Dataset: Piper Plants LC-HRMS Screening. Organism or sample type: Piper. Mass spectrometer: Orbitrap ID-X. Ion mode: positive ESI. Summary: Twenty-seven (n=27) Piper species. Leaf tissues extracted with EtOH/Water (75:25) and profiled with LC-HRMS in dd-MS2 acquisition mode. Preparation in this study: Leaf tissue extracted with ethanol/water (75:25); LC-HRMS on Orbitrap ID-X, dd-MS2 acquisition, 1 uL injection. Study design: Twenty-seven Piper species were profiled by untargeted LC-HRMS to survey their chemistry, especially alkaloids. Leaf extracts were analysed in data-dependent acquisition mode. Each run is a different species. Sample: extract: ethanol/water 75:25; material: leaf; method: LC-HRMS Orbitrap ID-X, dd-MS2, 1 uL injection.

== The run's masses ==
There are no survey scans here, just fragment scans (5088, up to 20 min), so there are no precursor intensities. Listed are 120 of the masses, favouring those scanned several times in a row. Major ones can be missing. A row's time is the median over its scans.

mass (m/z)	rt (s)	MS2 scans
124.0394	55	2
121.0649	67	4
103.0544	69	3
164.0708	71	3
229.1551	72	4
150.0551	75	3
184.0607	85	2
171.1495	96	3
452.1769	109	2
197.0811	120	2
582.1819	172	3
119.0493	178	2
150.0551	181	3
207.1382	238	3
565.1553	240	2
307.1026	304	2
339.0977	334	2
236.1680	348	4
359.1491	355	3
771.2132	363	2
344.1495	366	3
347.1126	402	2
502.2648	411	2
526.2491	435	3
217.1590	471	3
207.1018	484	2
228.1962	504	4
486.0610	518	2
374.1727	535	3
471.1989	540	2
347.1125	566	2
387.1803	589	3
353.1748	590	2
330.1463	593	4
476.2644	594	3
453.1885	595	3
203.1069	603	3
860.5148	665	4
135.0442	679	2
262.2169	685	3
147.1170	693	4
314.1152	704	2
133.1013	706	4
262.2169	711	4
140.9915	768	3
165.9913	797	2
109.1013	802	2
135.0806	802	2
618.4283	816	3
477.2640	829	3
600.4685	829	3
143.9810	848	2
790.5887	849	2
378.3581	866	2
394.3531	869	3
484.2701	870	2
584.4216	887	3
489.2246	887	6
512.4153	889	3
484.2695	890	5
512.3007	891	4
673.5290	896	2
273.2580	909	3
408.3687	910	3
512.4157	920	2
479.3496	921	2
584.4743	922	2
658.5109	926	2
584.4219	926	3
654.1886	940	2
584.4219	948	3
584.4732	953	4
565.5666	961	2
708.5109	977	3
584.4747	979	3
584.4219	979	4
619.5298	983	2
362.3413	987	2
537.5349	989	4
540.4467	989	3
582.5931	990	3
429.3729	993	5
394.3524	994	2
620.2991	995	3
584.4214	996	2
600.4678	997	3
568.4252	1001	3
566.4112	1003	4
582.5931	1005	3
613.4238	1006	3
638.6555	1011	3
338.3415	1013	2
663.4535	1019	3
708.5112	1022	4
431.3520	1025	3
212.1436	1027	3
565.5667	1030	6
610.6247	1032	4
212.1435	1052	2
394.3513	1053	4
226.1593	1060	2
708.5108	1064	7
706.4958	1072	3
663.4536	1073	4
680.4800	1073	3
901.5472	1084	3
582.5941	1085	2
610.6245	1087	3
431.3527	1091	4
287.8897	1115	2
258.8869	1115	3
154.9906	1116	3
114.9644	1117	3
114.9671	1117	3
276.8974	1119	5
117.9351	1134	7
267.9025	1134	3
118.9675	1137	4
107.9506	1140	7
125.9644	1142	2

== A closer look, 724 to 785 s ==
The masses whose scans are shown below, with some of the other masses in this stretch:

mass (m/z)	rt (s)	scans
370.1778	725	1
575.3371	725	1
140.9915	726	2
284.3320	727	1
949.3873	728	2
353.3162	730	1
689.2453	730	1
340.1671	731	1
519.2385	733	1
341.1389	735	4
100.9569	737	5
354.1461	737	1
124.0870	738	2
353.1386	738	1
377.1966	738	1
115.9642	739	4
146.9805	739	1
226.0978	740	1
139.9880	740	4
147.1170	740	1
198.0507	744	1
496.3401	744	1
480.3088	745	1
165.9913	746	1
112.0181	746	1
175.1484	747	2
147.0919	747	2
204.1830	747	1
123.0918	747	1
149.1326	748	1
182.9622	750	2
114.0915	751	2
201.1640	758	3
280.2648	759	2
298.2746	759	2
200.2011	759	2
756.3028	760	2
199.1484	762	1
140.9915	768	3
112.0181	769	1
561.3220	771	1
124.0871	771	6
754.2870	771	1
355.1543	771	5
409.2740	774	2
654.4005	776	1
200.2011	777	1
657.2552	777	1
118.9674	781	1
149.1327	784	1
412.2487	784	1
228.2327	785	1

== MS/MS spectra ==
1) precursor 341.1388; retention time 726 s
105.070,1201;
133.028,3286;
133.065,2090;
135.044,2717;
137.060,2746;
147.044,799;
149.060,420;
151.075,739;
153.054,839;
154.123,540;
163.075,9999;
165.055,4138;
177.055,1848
Composition C20H21O5+; not identified further. Estimated probability 1.00.
Peak formulas, by exact mass: 105.070: C8H9+; 133.028: C8H5O2+; 133.065: C9H9O+; 135.044: C8H7O2+; 137.060: C8H9O2+; 147.044: C9H7O2+ (C11H14O3 lost); 149.060: C9H9O2+ (C11H12O3 lost); 151.075: C9H11O2+ (C11H10O3 lost); 153.054: C8H9O3+ (C12H12O2 lost); 163.075: C10H11O2+ (C10H10O3 lost); 165.055: C9H9O3+ (C11H12O2 lost); 177.055: C10H9O3+ (C10H12O2 lost)

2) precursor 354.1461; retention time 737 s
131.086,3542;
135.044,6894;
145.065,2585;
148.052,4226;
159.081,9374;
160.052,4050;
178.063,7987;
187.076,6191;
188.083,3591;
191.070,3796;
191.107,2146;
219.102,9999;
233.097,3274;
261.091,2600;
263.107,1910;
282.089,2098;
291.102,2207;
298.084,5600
Probably not a sample metabolite as such: calcium adduct ion, CaC15H26N2O5+. Estimated probability 0.54.

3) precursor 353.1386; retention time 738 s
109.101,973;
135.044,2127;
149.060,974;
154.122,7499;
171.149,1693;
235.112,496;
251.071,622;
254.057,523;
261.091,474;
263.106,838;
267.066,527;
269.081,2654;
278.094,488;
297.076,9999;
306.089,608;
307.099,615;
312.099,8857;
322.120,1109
Tentatively C=CCC12C=C(OC)C(=O)C(OC)=C1OC(c1ccc3c(c1)OCO3)C2C or a related isomer (C21H22O6, [M+H-H2O]+). Estimated probability 0.54.
Structure candidates for C21H22O6 [M+H-H2O]+, most likely first: C=CCC12C=C(OC)C(=O)C(OC)=C1OC(c1ccc3c(c1)OCO3)C2C, p=0.25; C=CCC1(OC)C=C2C(=C(OC)C1=O)OC(c1ccc3c(c1)OCO3)C2C, p=0.08; C=CCOc1c(OC)cc2c(c1OC)OC(c1ccc3c(c1)OCO3)C2C, p=0.06; something else, p=0.61
Peak formulas, by exact mass: 109.101: C8H13+; 135.044: C8H7O2+; 149.060: C9H9O2+; 235.112: C17H15O+ (C4H6O4 lost); 261.091: C18H13O2+ (C3H8O3 lost); 263.106: C18H15O2+ (C3H6O3 lost); 267.066: C16H11O4+ (C5H10O lost); 269.081: C16H13O4+ (C5H8O lost); 297.076: C17H13O5+ (C4H8 lost); 312.099: C18H16O5+•; 322.120: C20H18O4+•

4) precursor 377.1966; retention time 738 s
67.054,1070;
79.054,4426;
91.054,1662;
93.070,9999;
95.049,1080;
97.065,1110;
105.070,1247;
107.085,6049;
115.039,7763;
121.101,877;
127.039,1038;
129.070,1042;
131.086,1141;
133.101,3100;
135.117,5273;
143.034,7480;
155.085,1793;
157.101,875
Tentative composition C21H29O6+. Estimated probability 0.57.
Peak formulas, by exact mass: 67.054: C5H7+; 79.054: C6H7+; 91.054: C7H7+; 93.070: C7H9+; 95.049: C6H7O+; 97.065: C6H9O+; 105.070: C8H9+; 107.085: C8H11+; 115.039: C5H7O3+; 121.101: C9H13+; 127.039: C6H7O3+; 129.070: C10H9+; 131.086: C10H11+; 133.101: C10H13+; 135.117: C10H15+; 143.034: C6H7O4+; 155.085: C12H11+; 157.101: C12H13+

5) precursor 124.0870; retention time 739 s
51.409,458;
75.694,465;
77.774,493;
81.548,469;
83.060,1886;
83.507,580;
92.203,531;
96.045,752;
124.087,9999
Composition C6H10N3+; not identified further. This scan alone may not settle the call.

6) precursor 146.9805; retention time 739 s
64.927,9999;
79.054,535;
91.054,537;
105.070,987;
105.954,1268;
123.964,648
Formula: undetermined. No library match.

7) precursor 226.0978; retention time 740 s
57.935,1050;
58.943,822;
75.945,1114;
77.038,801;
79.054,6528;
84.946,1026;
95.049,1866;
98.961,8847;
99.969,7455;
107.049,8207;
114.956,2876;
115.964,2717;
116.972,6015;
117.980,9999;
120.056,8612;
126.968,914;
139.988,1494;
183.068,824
Composition C13H12N3O+; not identified further. Some main peaks are unassigned, so the spectrum may be mixed.

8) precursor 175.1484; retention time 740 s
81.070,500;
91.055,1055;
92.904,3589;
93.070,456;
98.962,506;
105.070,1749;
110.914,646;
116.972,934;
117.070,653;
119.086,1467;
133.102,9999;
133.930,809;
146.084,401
Tentative composition C13H19+. This spectrum alone may not be enough to confirm it. Estimated probability 0.64.
Peak formulas, by exact mass: 81.070: C6H9+ (C7H10 lost); 91.055: C7H7+ (C6H12 lost); 93.070: C7H9+ (C6H10 lost); 105.070: C8H9+ (C5H10 lost); 117.070: C9H9+ (C4H10 lost); 119.086: C9H11+ (C4H8 lost); 133.102: C10H13+ (C3H6 lost)

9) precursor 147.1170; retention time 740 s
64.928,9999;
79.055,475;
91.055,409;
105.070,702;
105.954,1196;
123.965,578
Composition C11H15+; not identified further. Some main peaks are unassigned, so the spectrum may be mixed.

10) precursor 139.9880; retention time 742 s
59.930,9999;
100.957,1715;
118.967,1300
Likely inorganic or metal-containing ion. Estimated probability 0.80.

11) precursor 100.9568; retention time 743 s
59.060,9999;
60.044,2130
Formula: undetermined. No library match.

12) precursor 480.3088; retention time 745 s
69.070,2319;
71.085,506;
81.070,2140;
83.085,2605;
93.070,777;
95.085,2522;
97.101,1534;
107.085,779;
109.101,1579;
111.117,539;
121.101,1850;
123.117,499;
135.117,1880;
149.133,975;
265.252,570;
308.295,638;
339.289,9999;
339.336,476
lysophosphatidylethanolamine; LPE 18:1; C23H46NO7P; [M+H]+. Double-bond position and branching are not determined.
Peak formulas, by exact mass: 69.070: C5H9+; 71.085: C5H11+; 81.070: C6H9+; 83.085: C6H11+; 93.070: C7H9+; 95.085: C7H11+; 97.101: C7H13+; 107.085: C8H11+; 109.101: C8H13+; 111.117: C8H15+; 121.101: C9H13+; 123.117: C9H15+; 135.117: C10H15+; 149.133: C11H17+; 265.252: C18H33O+; 308.295: C20H38NO+ (C3H9O6P lost); 339.289: C21H39O3+ (C2H8NO4P lost)

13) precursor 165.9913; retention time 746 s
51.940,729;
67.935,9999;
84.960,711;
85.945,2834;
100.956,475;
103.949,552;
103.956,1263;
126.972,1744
Likely inorganic or metal-containing ion. Estimated probability 0.80.

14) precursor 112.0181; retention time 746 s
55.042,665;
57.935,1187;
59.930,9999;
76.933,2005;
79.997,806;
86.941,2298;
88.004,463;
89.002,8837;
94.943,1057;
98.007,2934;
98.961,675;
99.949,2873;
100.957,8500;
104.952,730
Likely inorganic or metal-containing ion. Estimated probability 0.80.

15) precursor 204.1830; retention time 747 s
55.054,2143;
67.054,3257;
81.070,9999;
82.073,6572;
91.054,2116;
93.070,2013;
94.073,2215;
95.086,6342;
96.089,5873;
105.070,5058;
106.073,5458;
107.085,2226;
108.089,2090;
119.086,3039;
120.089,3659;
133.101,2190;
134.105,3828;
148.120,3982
Likely formula C15H24O ([M+H-H2O]+, ion C15H23+). The selected precursor is its M+1 isotope peak. Estimated probability 0.90.

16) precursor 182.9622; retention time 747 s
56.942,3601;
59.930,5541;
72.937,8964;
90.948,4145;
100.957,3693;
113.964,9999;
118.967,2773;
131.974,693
Likely inorganic or metal-containing ion. Estimated probability 0.80.

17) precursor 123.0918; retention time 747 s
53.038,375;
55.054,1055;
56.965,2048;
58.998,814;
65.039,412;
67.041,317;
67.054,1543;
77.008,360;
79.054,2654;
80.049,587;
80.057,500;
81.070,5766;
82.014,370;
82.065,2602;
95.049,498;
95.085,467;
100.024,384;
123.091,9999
Fragments with one fitting formula: 95.085 C7H11+, 82.065 C5H8N+, 81.070 C6H9+, 80.049 C5H6N+, 79.054 C6H7+, 67.054 C5H7+, 65.039 C5H5+, 55.054 C4H7+, 53.038 C4H5+. Tentative formulas, best first: C7H11N2+ 0.43. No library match. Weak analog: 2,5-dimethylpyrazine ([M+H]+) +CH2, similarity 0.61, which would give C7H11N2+.

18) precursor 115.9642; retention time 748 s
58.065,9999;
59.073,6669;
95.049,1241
Formula: undetermined. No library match.

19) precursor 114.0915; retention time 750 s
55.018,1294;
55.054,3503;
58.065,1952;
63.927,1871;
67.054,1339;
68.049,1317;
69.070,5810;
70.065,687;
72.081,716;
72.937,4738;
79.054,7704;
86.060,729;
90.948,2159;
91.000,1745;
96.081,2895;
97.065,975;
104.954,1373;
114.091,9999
Likely formula C6H11NO ([M+H]+, ion C6H12NO+). Estimated probability 0.79.
Structure candidates, most likely first: Caprolactam, OC1=NCCCCC1 as [M+H]+, p=0.12; Aminocaproic acid, NCCCCCC(=O)O as [M+H-H2O]+, p=0.04; Leucine, CC(C)CC(N)C(=O)O as [M+H-H2O]+, p=0.04; 3-iminohexan-2-one, CCCC(=N)C(C)=O as [M+H]+, p=0.03; something else, p=0.77
Peak formulas, by exact mass: 55.018: C3H3O+ (C3H9N lost); 55.054: C4H7+ (C2H5NO lost); 58.065: C3H8N+ (C3H4O lost); 67.054: C5H7+ (CH5NO lost); 68.049: C4H6N+ (C2H6O lost); 69.070: C5H9+ (CH3NO lost); 70.065: C4H8N+ (C2H4O lost); 72.081: C4H10N+ (C2H2O lost); 79.054: C6H7+ (H2O + NH3 lost); 86.060: C4H8NO+ (C2H4 lost); 96.081: C6H10N+ (H2O lost); 97.065: C6H9O+ (NH3 lost); 114.091: C6H12NO+ precursor

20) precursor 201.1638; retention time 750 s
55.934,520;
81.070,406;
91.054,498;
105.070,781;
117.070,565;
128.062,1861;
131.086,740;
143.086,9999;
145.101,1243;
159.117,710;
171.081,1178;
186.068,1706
Composition C15H21+; not identified further. Estimated probability 1.00.
Peak formulas, by exact mass: 81.070: C6H9+ (C9H12 lost); 91.054: C7H7+ (C8H14 lost); 105.070: C8H9+ (C7H12 lost); 117.070: C9H9+ (C6H12 lost); 131.086: C10H11+ (C5H10 lost); 143.086: C11H11+ (C4H10 lost); 145.101: C11H13+ (C4H8 lost); 159.117: C12H15+ (C3H6 lost)

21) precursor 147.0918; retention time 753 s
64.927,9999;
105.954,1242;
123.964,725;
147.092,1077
Tentative composition C9H11N2+. This spectrum alone may not be enough to confirm it. Some main peaks are unassigned, so the spectrum may be mixed.

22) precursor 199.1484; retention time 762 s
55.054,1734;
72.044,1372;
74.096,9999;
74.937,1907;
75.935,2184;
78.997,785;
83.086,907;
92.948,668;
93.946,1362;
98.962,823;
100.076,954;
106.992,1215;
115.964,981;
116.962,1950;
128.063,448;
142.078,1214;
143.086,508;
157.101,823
Tentative composition C15H19+. This spectrum alone may not be enough to confirm it. Some main peaks are unassigned, so the spectrum may be mixed.

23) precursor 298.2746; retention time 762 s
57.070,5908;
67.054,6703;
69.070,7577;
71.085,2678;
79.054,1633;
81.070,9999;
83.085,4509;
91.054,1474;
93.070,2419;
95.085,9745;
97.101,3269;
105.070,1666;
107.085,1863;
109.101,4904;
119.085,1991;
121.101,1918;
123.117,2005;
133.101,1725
Composition C18H36NO2+; not identified further. Estimated probability 1.00.
Peak formulas, by exact mass: 57.070: C4H9+; 67.054: C5H7+; 69.070: C5H9+; 71.085: C5H11+; 79.054: C6H7+; 81.070: C6H9+; 83.085: C6H11+; 91.054: C7H7+; 93.070: C7H9+; 95.085: C7H11+; 97.101: C7H13+; 105.070: C8H9+; 107.085: C8H11+; 109.101: C8H13+ (C10H23NO2 lost); 119.085: C9H11+; 121.101: C9H13+; 123.117: C9H15+ (C9H21NO2 lost); 133.101: C10H13+

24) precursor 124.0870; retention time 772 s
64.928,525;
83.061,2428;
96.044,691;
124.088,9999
Composition C6H10N3+; not identified further. Estimated probability 0.98.
Peak formulas, by exact mass: 83.061: C4H7N2+ (C2H3N lost); 124.088: C6H10N3+ precursor

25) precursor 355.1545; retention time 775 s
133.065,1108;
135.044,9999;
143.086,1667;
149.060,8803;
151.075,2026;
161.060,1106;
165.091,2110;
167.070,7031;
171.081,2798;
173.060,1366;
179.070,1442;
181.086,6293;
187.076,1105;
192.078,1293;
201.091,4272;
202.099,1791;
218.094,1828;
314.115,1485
Composition C21H23O5+; not identified further. Estimated probability 1.00.
Peak formulas, by exact mass: 133.065: C9H9O+; 135.044: C8H7O2+; 143.086: C11H11+; 149.060: C9H9O2+; 151.075: C9H11O2+; 161.060: C10H9O2+ (C11H14O3 lost); 165.091: C10H13O2+ (C11H10O3 lost); 167.070: C9H11O3+ (C12H12O2 lost); 171.081: C12H11O+ (C9H12O4 lost); 173.060: C11H9O2+ (C10H14O3 lost); 179.070: C10H11O3+ (C11H12O2 lost); 181.086: C10H13O3+ (C11H10O2 lost); 187.076: C12H11O2+ (C9H12O3 lost); 192.078: C11H12O3+•; 201.091: C13H13O2+ (C8H10O3 lost); 202.099: C13H14O2+•; 218.094: C13H14O3+•; 314.115: C18H18O5+•

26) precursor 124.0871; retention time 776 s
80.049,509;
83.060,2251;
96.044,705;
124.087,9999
Composition C6H10N3+; not identified further. Estimated probability 1.00.
Peak formulas, by exact mass: 80.049: C5H6N+ (CH4N2 lost); 83.060: C4H7N2+ (C2H3N lost); 124.087: C6H10N3+ precursor

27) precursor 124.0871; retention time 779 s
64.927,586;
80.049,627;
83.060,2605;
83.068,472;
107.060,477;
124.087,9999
Composition C6H10N3+; not identified further. Estimated probability 1.00.
Peak formulas, by exact mass: 80.049: C5H6N+ (CH4N2 lost); 83.060: C4H7N2+ (C2H3N lost); 107.060: C6H7N2+ (NH3 lost); 124.087: C6H10N3+ precursor

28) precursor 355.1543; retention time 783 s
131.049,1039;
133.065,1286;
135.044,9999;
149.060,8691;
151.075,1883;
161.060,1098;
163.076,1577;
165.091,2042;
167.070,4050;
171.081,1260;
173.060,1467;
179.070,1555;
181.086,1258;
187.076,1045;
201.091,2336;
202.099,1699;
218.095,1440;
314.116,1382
Composition C21H23O5+; not identified further. Estimated probability 1.00.
Peak formulas, by exact mass: 131.049: C9H7O+; 133.065: C9H9O+; 135.044: C8H7O2+; 149.060: C9H9O2+; 151.075: C9H11O2+; 161.060: C10H9O2+ (C11H14O3 lost); 163.076: C10H11O2+ (C11H12O3 lost); 165.091: C10H13O2+ (C11H10O3 lost); 167.070: C9H11O3+ (C12H12O2 lost); 171.081: C12H11O+ (C9H12O4 lost); 173.060: C11H9O2+ (C10H14O3 lost); 179.070: C10H11O3+ (C11H12O2 lost); 181.086: C10H13O3+ (C11H10O2 lost); 187.076: C12H11O2+ (C9H12O3 lost); 201.091: C13H13O2+ (C8H10O3 lost); 202.099: C13H14O2+•

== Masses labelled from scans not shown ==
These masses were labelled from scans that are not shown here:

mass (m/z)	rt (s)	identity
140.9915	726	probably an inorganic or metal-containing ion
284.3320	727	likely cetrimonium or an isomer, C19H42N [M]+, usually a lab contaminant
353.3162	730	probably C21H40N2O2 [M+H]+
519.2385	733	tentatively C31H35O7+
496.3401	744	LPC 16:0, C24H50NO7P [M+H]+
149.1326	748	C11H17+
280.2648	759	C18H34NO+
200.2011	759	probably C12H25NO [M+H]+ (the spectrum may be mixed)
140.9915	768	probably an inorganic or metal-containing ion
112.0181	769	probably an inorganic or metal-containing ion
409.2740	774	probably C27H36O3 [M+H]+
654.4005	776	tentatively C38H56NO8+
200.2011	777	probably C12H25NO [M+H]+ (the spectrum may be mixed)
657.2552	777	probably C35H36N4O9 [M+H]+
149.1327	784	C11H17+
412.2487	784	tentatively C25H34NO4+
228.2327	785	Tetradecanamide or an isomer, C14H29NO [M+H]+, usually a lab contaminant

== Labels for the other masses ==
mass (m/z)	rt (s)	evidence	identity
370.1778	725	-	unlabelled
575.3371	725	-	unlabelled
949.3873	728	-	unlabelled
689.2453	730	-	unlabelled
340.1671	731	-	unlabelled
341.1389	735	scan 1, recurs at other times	C20H21O5+ (perhaps background, or a peak's tail)
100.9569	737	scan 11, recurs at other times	unlabelled (perhaps background, or a peak's tail)
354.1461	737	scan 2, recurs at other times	probably a calcium adduct ion (perhaps background, or a peak's tail)
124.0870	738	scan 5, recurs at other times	probably C6H10N3+ (perhaps background, or a peak's tail)
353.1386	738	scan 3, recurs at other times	tentatively C=CCC12C=C(OC)C(=O)C(OC)=C1OC(c1ccc3c(c1)OCO3)C2C or an isomer, C21H22O6 [M+H-H2O]+ (perhaps background, or a peak's tail)
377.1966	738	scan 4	tentatively C21H29O6+
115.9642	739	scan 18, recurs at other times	unlabelled (perhaps background, or a peak's tail)
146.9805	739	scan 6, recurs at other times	unlabelled (perhaps background, or a peak's tail)
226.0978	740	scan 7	probably C13H12N3O+ (the spectrum may be mixed)
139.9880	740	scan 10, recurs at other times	probably an inorganic or metal-containing ion (perhaps background, or a peak's tail)
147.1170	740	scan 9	probably C11H15+ (the spectrum may be mixed)
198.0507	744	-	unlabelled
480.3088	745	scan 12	LPE 18:1, C23H46NO7P [M+H]+
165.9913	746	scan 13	probably an inorganic or metal-containing ion
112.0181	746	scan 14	probably an inorganic or metal-containing ion
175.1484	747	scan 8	tentatively C13H19+
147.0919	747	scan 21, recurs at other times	tentatively C9H11N2+ (the spectrum may be mixed) (perhaps background, or a peak's tail)
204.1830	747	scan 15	perhaps an isotope peak of C15H23+
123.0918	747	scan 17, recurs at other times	unlabelled (perhaps background, or a peak's tail)
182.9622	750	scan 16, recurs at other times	probably an inorganic or metal-containing ion (perhaps background, or a peak's tail)
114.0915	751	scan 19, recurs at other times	probably C6H11NO [M+H]+ (perhaps background, or a peak's tail)
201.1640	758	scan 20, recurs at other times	C15H21+ (perhaps background, or a peak's tail)
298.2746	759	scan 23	C18H36NO2+
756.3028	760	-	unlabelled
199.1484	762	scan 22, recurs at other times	tentatively C15H19+ (the spectrum may be mixed) (perhaps background, or a peak's tail)
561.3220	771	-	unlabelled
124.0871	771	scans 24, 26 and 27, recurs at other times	C6H10N3+ (perhaps background, or a peak's tail)
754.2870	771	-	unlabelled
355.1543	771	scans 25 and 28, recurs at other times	C21H23O5+ (perhaps background, or a peak's tail)
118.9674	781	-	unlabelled